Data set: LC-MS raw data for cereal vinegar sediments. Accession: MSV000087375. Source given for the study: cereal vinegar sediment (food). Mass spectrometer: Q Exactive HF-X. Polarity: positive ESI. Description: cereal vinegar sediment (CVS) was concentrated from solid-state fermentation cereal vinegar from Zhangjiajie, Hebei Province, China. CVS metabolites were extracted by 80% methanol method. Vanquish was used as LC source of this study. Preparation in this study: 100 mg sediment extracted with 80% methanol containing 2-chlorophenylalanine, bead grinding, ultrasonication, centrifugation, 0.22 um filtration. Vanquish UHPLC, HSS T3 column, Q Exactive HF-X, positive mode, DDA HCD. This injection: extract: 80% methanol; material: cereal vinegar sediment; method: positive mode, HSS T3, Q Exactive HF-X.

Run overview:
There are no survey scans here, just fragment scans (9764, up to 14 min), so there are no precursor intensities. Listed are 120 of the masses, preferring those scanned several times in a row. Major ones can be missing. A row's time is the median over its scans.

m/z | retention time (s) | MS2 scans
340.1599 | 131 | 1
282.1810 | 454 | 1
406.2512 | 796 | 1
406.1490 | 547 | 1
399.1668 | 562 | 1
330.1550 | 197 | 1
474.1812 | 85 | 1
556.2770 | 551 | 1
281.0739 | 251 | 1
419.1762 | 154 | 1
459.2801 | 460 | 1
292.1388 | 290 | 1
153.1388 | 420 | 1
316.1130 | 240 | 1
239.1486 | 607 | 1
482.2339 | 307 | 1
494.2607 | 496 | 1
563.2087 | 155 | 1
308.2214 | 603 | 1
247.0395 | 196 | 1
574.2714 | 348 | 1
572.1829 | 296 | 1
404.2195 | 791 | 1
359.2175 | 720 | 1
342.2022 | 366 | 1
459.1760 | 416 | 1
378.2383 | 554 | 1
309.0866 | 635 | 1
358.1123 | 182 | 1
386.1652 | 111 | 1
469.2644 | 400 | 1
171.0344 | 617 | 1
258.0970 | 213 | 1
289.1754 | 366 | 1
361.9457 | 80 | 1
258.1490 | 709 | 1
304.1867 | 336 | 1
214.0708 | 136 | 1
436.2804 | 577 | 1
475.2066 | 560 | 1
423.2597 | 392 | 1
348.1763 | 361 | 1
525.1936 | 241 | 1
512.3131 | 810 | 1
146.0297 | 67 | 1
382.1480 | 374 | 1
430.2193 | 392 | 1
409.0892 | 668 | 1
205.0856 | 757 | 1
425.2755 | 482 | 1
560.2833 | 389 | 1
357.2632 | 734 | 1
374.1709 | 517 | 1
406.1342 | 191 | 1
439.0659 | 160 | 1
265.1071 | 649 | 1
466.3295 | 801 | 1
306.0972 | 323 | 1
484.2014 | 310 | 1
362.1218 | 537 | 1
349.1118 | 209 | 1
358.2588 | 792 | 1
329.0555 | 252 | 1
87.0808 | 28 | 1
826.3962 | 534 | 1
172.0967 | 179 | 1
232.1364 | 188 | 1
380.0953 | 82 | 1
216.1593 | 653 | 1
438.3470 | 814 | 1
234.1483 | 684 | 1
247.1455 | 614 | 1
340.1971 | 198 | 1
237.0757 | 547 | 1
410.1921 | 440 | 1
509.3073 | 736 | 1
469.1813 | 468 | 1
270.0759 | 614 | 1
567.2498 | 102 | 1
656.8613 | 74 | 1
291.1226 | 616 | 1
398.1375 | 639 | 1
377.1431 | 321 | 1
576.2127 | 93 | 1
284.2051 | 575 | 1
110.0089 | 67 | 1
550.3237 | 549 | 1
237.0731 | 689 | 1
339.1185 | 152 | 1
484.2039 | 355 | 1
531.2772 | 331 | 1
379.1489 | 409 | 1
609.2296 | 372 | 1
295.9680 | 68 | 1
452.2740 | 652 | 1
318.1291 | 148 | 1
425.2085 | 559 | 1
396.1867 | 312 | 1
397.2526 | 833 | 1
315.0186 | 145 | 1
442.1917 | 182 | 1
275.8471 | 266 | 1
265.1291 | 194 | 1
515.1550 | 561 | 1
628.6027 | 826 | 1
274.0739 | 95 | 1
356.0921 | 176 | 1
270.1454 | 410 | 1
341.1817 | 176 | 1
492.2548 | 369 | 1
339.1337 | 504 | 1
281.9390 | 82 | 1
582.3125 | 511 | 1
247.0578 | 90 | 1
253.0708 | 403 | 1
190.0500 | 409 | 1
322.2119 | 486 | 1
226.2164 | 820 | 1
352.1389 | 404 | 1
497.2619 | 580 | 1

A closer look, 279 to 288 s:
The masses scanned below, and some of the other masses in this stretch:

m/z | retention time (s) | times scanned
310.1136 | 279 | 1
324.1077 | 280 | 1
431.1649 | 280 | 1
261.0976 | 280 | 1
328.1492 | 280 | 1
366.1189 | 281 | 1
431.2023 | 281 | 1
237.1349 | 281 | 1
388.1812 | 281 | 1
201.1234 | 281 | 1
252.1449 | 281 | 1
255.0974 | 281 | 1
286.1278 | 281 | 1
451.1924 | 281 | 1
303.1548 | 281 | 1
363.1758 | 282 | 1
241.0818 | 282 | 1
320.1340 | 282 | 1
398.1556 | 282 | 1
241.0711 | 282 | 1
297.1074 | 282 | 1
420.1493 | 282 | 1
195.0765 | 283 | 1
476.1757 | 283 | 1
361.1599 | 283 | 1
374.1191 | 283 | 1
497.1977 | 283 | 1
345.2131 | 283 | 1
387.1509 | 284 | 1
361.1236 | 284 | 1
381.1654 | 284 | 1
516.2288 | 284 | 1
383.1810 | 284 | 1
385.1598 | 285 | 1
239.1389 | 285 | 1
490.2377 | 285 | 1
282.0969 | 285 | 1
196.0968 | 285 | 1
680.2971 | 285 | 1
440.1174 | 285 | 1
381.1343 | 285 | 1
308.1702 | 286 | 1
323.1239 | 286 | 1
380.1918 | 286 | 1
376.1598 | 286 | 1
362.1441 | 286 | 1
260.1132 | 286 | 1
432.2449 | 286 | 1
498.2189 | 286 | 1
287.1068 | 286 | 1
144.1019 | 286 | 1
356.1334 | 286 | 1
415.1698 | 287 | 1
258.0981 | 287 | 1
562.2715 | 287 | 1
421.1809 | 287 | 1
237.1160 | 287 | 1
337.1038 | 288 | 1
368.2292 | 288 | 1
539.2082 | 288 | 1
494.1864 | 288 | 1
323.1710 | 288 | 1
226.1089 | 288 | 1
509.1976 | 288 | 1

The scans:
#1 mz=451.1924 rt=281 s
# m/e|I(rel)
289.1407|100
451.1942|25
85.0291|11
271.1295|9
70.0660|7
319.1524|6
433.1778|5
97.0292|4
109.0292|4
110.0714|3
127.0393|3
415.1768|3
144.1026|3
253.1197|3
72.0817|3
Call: Ion formula probably C18H31N2O11+.
Assigned peaks:
70.0660 = C4H8N+
85.0291 = C4H5O2+
271.1295 = C12H19N2O5+
289.1407 = C12H21N2O6+
319.1524 = C13H23N2O7+
451.1942 = C18H31N2O11+ precursor
Chance of each structure for C18H30N2O11 [M+H]+:
7% COC1=C(N)CC(O)(COC2OC(CO)C(O)C(O)C2O)CC1=NC(C(=O)O)C(C)O
7% COC1=C(N)CC(O)(COC2C(CO)OC(O)C(O)C2O)CC1=NC(C(=O)O)C(C)O
86% not listed

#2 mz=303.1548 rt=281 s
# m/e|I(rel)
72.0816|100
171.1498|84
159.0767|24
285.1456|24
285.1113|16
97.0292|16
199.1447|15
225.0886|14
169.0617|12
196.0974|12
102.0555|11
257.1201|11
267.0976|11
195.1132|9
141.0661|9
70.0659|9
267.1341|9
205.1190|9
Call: Ion formula probably C13H23N2O6+. This ion alone may not settle the call.
Assigned peaks:
70.0659 = C4H8N+
72.0816 = C4H10N+
97.0292 = C5H5O2+
102.0555 = C4H8NO2+
141.0661 = C6H9N2O2+
159.0767 = C6H11N2O3+
169.0617 = C7H9N2O3+
171.1498 = C9H19N2O+
195.1132 = C10H15N2O2+
196.0974 = C10H14NO3+
199.1447 = C10H19N2O2+
205.1190 = C8H17N2O4+
225.0886 = C10H13N2O4+
285.1456 = C13H21N2O5+

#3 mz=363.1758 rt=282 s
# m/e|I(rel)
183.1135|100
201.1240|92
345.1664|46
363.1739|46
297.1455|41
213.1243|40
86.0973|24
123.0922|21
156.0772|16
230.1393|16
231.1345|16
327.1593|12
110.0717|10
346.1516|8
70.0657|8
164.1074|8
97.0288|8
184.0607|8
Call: Ion C15H27N2O8+, likely [M+H]+ of C15H26N2O8; structure open.
Assigned peaks:
70.0657 = C4H8N+
86.0973 = C5H12N+
97.0288 = C5H5O2+
123.0922 = C7H11N2+
164.1074 = C10H14NO+
183.1135 = C9H15N2O2+
184.0607 = C8H10NO4+
201.1240 = C9H17N2O3+
213.1243 = C10H17N2O3+
230.1393 = C11H20NO4+
231.1345 = C10H19N2O4+
297.1455 = C14H21N2O5+
345.1664 = C15H25N2O7+
346.1516 = C15H24NO8+
363.1739 = C15H27N2O8+ precursor

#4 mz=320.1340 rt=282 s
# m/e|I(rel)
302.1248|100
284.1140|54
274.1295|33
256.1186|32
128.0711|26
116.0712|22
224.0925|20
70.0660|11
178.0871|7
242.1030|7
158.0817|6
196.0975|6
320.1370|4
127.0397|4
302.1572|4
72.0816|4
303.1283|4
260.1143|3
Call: Composition C13H22NO8+; not identified further. Likely class: Carboxylic acids and derivatives.
Assigned peaks:
70.0660 = C4H8N+
116.0712 = C5H10NO2+
128.0711 = C6H10NO2+
158.0817 = C7H12NO3+
178.0871 = C10H12NO2+
196.0975 = C10H14NO3+
224.0925 = C11H14NO4+
242.1030 = C11H16NO5+
256.1186 = C12H18NO5+
274.1295 = C12H20NO6+
284.1140 = C13H18NO6+
302.1248 = C13H20NO7+
320.1370 = C13H22NO8+ precursor

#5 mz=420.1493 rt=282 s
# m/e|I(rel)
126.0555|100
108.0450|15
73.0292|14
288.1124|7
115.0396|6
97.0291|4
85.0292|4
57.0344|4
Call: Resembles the [M+H]+ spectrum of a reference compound (Cc1occc(=O)c1OC1OC(COC2OCC(O)(CO)C2O)C(O)C(O)C1O, m/z 421.1341); the precursor differs by +HN -O. Ion C17H26NO11+, neutral C17H25NO11. Probably O replaced by NH (such as acid to amide); the site is not known. The formula is firmer than the structure.
Assigned peaks:
57.0344 = C3H5O+
85.0292 = C4H5O2+
97.0291 = C5H5O2+
108.0450 = C6H6NO+
115.0396 = C5H7O3+
126.0555 = C6H8NO2+

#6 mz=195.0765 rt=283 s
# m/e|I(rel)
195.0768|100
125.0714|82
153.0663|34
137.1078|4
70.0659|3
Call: Composition C9H11N2O3+; not identified further.
Assigned peaks:
70.0659 = C4H8N+
125.0714 = C6H9N2O+
153.0663 = C7H9N2O2+
195.0768 = C9H11N2O3+ precursor

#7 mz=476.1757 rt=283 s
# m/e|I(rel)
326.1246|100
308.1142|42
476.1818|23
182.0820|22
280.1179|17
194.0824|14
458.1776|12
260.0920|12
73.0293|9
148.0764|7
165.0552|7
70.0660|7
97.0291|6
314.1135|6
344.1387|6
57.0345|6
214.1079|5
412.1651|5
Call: Ion C20H30NO12+, likely [M+H]+ of C20H29NO12; structure open. Likely class: Carboxylic acids and derivatives.
Assigned peaks:
57.0345 = C3H5O+
70.0660 = C4H8N+
73.0293 = C3H5O2+
97.0291 = C5H5O2+
148.0764 = C9H10NO+
165.0552 = C9H9O3+
182.0820 = C9H12NO3+
194.0824 = C10H12NO3+
214.1079 = C10H16NO4+
260.0920 = C14H14NO4+
308.1142 = C15H18NO6+
326.1246 = C15H20NO7+
476.1818 = C20H30NO12+ precursor

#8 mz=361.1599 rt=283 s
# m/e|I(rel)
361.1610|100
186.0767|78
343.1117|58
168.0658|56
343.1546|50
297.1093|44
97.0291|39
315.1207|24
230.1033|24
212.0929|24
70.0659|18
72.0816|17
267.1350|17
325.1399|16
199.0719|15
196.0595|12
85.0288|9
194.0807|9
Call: Composition C15H25N2O8+; not identified further. This ion alone may not settle the call.
Assigned peaks:
70.0659 = C4H8N+
72.0816 = C4H10N+
85.0288 = C4H5O2+
97.0291 = C5H5O2+
168.0658 = C8H10NO3+
186.0767 = C8H12NO4+
199.0719 = C8H11N2O4+
212.0929 = C10H14NO4+
230.1033 = C10H16NO5+
267.1350 = C13H19N2O4+
297.1093 = C13H17N2O6+
315.1207 = C13H19N2O7+
325.1399 = C15H21N2O6+
361.1610 = C15H25N2O8+ precursor

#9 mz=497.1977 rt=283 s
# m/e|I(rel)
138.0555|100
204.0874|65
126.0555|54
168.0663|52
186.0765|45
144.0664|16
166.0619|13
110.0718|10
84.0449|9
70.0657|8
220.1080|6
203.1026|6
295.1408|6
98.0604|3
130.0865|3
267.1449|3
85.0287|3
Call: (NAG)(NAM)-None, C19H32N2O13, [M+H]+, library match (level 2). SMILES CC(=O)NC1C(OC2C(CO)OC(O)C(NC(C)=O)C2OC(C)C(=O)O)OC(CO)C(O)C1O. Belongs to Organic oxygen compounds / Organooxygen compounds.
Assigned peaks:
126.0555 = C6H8NO2+
138.0555 = C7H8NO2+
144.0664 = C6H10NO3+
168.0663 = C8H10NO3+
186.0765 = C8H12NO4+
204.0874 = C8H14NO5+ HexNAc oxonium

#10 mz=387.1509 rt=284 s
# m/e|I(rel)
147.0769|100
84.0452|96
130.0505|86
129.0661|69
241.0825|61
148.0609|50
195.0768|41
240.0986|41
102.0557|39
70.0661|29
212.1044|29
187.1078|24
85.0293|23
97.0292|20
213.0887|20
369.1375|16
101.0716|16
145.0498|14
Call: Ion C15H23N4O8+, likely [M+H]+ of C15H22N4O8; structure open.
Assigned peaks:
70.0661 = C4H8N+
84.0452 = C4H6NO+
85.0293 = C4H5O2+
97.0292 = C5H5O2+
101.0716 = C4H9N2O+
102.0557 = C4H8NO2+
129.0661 = C5H9N2O2+
130.0505 = C5H8NO3+
145.0498 = C6H9O4+
147.0769 = C5H11N2O3+
148.0609 = C5H10NO4+
187.1078 = C8H15N2O3+
195.0768 = C9H11N2O3+
212.1044 = C9H14N3O3+
213.0887 = C9H13N2O4+
240.0986 = C10H14N3O4+
241.0825 = C10H13N2O5+

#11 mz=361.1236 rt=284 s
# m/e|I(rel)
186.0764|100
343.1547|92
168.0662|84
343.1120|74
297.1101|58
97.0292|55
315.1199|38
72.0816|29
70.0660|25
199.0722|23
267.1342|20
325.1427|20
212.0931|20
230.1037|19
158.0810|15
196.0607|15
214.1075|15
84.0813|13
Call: Composition C14H21N2O9+; not identified further.
Assigned peaks:
70.0660 = C4H8N+
72.0816 = C4H10N+
84.0813 = C5H10N+
97.0292 = C5H5O2+
158.0810 = C7H12NO3+
168.0662 = C8H10NO3+
186.0764 = C8H12NO4+
196.0607 = C9H10NO4+
199.0722 = C8H11N2O4+
212.0931 = C10H14NO4+
214.1075 = C10H16NO4+
230.1037 = C10H16NO5+
297.1101 = C13H17N2O6+
315.1199 = C13H19N2O7+

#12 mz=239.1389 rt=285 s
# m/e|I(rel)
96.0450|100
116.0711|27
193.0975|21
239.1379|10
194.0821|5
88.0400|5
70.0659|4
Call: Composition C12H19N2O3+; not identified further.
Assigned peaks:
88.0400 = C3H6NO2+
96.0450 = C5H6NO+
116.0711 = C5H10NO2+
193.0975 = C10H13N2O2+
194.0821 = C10H12NO3+
239.1379 = C12H19N2O3+ precursor

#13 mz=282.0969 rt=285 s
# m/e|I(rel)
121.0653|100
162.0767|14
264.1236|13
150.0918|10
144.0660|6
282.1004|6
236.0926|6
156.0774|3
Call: Composition C13H16NO6+; not identified further.
Assigned peaks:
121.0653 = C8H9O+
144.0660 = C6H10NO3+
150.0918 = C9H12NO+
162.0767 = C6H12NO4+
236.0926 = C12H14NO4+
282.1004 = C13H16NO6+ precursor

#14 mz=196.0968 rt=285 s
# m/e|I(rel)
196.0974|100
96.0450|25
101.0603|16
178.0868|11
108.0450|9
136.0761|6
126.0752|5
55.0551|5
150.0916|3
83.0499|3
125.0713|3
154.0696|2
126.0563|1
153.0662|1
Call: Composition C10H14NO3+; not identified further.
Assigned peaks:
55.0551 = C4H7+
83.0499 = C5H7O+
96.0450 = C5H6NO+
101.0603 = C5H9O2+
108.0450 = C6H6NO+
126.0563 = C6H8NO2+
136.0761 = C8H10NO+
150.0916 = C9H12NO+
178.0868 = C10H12NO2+
196.0974 = C10H14NO3+ precursor

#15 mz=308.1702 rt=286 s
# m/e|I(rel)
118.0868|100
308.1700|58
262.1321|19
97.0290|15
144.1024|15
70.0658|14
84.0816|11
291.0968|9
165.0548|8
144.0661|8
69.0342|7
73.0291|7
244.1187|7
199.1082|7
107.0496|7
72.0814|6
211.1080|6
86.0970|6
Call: Ion formula probably C13H26NO7+. This spectrum alone may not be enough to confirm it.
Assigned peaks:
69.0342 = C4H5O+
73.0291 = C3H5O2+
97.0290 = C5H5O2+
107.0496 = C7H7O+
165.0548 = C9H9O3+
244.1187 = C11H18NO5+
308.1700 = C13H26NO7+ precursor

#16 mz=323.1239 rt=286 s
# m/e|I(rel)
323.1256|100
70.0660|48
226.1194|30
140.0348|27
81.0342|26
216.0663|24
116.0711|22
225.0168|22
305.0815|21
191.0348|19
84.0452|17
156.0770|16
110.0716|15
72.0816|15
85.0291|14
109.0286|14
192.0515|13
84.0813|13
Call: Composition C15H19N2O6+; not identified further. This ion alone may not settle the call.
Assigned peaks:
70.0660 = C4H8N+
72.0816 = C4H10N+
81.0342 = C5H5O+
84.0452 = C4H6NO+
84.0813 = C5H10N+
85.0291 = C4H5O2+
109.0286 = C6H5O2+
116.0711 = C5H10NO2+
140.0348 = C6H6NO3+
191.0348 = C10H7O4+
192.0515 = C6H10NO6+
216.0663 = C12H10NO3+
323.1256 = C15H19N2O6+ precursor

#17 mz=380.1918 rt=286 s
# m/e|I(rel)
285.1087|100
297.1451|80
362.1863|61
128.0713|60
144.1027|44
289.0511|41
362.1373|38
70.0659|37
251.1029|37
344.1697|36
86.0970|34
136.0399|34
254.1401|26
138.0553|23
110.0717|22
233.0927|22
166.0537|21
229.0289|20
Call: Ion formula probably C17H26N5O5+. This ion alone may not settle the call.
Assigned peaks:
70.0659 = C4H8N+
86.0970 = C5H12N+
110.0717 = C5H8N3+
128.0713 = C6H10NO2+
136.0399 = C7H6NO2+
138.0553 = C7H8NO2+
144.1027 = C7H14NO2+
166.0537 = C11H6N2+•
233.0927 = C12H13N2O3+
251.1029 = C12H15N2O4+
254.1401 = C13H20NO4+
285.1087 = C10H15N5O5+•
297.1451 = C14H21N2O5+

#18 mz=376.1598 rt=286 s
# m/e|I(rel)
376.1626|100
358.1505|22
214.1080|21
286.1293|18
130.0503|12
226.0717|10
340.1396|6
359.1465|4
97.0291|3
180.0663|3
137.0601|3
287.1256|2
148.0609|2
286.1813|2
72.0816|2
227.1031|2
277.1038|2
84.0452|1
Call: The ion is best explained as C16H26NO9+.
Assigned peaks:
72.0816 = C4H10N+
84.0452 = C4H6NO+
97.0291 = C5H5O2+
130.0503 = C5H8NO3+
137.0601 = C8H9O2+
148.0609 = C5H10NO4+
180.0663 = C9H10NO3+
214.1080 = C10H16NO4+
226.0717 = C10H12NO5+
286.1293 = C13H20NO6+
340.1396 = C16H22NO7+
358.1505 = C16H24NO8+
376.1626 = C16H26NO9+ precursor

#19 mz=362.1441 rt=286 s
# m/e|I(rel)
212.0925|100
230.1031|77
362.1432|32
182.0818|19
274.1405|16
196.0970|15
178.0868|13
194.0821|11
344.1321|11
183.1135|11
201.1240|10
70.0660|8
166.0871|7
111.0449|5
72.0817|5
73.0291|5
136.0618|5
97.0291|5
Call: Ion C15H24NO9+, likely [M+H]+ of C15H23NO9; structure open.
Assigned peaks:
70.0660 = C4H8N+
72.0817 = C4H10N+
73.0291 = C3H5O2+
97.0291 = C5H5O2+
111.0449 = C6H7O2+
136.0618 = C4H10NO4+
166.0871 = C9H12NO2+
178.0868 = C10H12NO2+
182.0818 = C9H12NO3+
194.0821 = C10H12NO3+
196.0970 = C10H14NO3+
212.0925 = C10H14NO4+
230.1031 = C10H16NO5+
362.1432 = C15H24NO9+ precursor

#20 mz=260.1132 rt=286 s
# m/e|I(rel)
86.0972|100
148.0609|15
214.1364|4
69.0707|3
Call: Ion formula probably C11H18NO6+. This ion alone may not settle the call.
Assigned peaks:
86.0972 = C5H12N+
148.0609 = C5H10NO4+

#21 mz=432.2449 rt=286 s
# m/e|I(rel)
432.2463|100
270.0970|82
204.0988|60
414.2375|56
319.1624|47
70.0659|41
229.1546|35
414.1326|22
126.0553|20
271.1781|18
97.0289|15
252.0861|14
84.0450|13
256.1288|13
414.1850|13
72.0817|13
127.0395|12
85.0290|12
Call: Ion C18H34N5O7+, likely [M+H]+ of C18H33N5O7; structure open.
Assigned peaks:
70.0659 = C4H8N+
72.0817 = C4H10N+
84.0450 = C4H6NO+
85.0290 = C4H5O2+
97.0289 = C5H5O2+
126.0553 = C6H8NO2+
127.0395 = C6H7O3+
204.0988 = C7H14N3O4+
270.0970 = C10H14N4O5+•
271.1781 = C12H23N4O3+
319.1624 = C12H23N4O6+
414.2375 = C18H32N5O6+
432.2463 = C18H34N5O7+ precursor

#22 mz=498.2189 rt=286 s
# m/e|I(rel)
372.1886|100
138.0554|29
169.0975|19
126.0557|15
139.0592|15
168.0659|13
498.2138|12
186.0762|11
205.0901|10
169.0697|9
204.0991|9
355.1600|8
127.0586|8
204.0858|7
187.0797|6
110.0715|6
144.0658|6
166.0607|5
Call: Ion formula probably C20H36NO13+.
Assigned peaks:
126.0557 = C6H8NO2+
138.0554 = C7H8NO2+
144.0658 = C6H10NO3+
168.0659 = C8H10NO3+
186.0762 = C8H12NO4+
205.0901 = C15H11N+•
372.1886 = C14H30NO10+

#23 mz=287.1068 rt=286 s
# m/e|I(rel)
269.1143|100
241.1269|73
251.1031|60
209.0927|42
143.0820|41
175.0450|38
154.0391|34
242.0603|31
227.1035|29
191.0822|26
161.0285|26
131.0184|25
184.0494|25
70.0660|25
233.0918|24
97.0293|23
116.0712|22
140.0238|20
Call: Small ions: 143.0820 C6H11N2O2+, 116.0712 C5H10NO2+, 97.0293 C5H5O2+, 70.0660 C4H8N+.

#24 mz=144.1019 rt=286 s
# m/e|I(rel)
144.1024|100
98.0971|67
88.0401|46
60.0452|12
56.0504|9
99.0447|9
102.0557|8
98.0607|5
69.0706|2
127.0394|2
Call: Composition C7H14NO2+; not identified further. Likely class: Carboxylic acids and derivatives.
Assigned peaks:
56.0504 = C3H6N+
60.0452 = C2H6NO+
88.0401 = C3H6NO2+
98.0607 = C5H8NO+
98.0971 = C6H12N+
99.0447 = C5H7O2+
102.0557 = C4H8NO2+
144.1024 = C7H14NO2+ precursor

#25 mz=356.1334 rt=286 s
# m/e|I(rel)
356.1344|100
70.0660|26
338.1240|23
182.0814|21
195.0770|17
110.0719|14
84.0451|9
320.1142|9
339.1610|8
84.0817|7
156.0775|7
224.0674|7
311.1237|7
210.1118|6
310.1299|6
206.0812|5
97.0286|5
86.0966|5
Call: Neutral losses: H2O to 338.1240, 2 H2O to 320.1142, CH2O2 to 310.1299. Small ions: 156.0775 C6H10N3O2+, 110.0719 C5H8N3+, 97.0286 C5H5O2+, 86.0966 C5H12N+, 84.0817 C5H10N+, 84.0451 C4H6NO+, 70.0660 C4H8N+.

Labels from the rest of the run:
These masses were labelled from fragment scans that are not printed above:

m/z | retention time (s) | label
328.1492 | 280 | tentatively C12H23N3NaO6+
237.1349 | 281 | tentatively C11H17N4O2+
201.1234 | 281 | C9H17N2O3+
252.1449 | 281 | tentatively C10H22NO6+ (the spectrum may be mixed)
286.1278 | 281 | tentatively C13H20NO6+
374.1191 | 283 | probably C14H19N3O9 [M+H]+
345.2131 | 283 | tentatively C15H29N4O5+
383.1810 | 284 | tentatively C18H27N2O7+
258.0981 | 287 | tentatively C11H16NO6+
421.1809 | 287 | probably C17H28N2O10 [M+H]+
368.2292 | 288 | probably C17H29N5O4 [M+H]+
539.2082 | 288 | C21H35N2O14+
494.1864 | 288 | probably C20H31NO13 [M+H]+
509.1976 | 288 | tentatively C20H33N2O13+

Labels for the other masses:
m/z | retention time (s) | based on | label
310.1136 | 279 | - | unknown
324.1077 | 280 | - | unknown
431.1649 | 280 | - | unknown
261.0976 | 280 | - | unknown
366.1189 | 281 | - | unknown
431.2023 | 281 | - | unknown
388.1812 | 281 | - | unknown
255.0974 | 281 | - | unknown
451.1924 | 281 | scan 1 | tentatively C18H31N2O11+
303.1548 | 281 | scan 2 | tentatively C13H23N2O6+
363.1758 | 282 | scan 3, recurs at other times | probably C15H26N2O8 [M+H]+ (perhaps background, or a peak's tail)
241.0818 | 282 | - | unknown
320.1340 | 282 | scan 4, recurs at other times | C13H22NO8+ (perhaps background, or a peak's tail)
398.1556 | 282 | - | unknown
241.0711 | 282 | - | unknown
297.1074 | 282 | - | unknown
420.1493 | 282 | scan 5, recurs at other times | probably C17H25NO11 [M+H]+ (perhaps background, or a peak's tail)
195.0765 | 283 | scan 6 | C9H11N2O3+
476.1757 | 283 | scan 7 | probably C20H29NO12 [M+H]+
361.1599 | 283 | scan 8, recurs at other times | probably C15H25N2O8+ (perhaps background, or a peak's tail)
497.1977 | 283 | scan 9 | putatively (NAG)(NAM)-None, C19H32N2O13 [M+H]+
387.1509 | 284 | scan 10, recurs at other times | probably C15H22N4O8 [M+H]+ (perhaps background, or a peak's tail)
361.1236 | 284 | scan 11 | C14H21N2O9+
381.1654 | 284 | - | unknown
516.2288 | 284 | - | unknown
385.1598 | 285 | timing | probably [M+H-2H2O]+ of the molecule that gives 421.1809 (C17H28N2O10)
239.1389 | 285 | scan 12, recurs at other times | C12H19N2O3+ (perhaps background, or a peak's tail)
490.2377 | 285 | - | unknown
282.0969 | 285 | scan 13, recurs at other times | C13H16NO6+ (perhaps background, or a peak's tail)
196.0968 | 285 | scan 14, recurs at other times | C10H14NO3+ (perhaps background, or a peak's tail)
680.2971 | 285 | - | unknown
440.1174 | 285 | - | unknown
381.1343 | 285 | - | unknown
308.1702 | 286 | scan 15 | tentatively C13H26NO7+
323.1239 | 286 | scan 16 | probably C15H19N2O6+
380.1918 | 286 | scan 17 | tentatively C17H26N5O5+
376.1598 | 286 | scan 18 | C16H26NO9+
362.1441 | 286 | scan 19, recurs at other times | probably C15H23NO9 [M+H]+ (perhaps background, or a peak's tail)
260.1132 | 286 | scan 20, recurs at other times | tentatively C11H18NO6+ (perhaps background, or a peak's tail)
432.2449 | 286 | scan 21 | probably C18H33N5O7 [M+H]+
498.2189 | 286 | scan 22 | tentatively C20H36NO13+
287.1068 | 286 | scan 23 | unknown
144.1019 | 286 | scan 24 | C7H14NO2+
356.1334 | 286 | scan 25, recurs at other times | unknown (perhaps background, or a peak's tail)
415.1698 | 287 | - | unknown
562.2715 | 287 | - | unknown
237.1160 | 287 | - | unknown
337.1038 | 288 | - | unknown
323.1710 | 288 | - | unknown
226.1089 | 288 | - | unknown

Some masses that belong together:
- At 287 s, 2 masses probably come from one molecule, C17H28N2O10: 421.1809 [M+H]+ and 385.1598 [M+H-2H2O]+.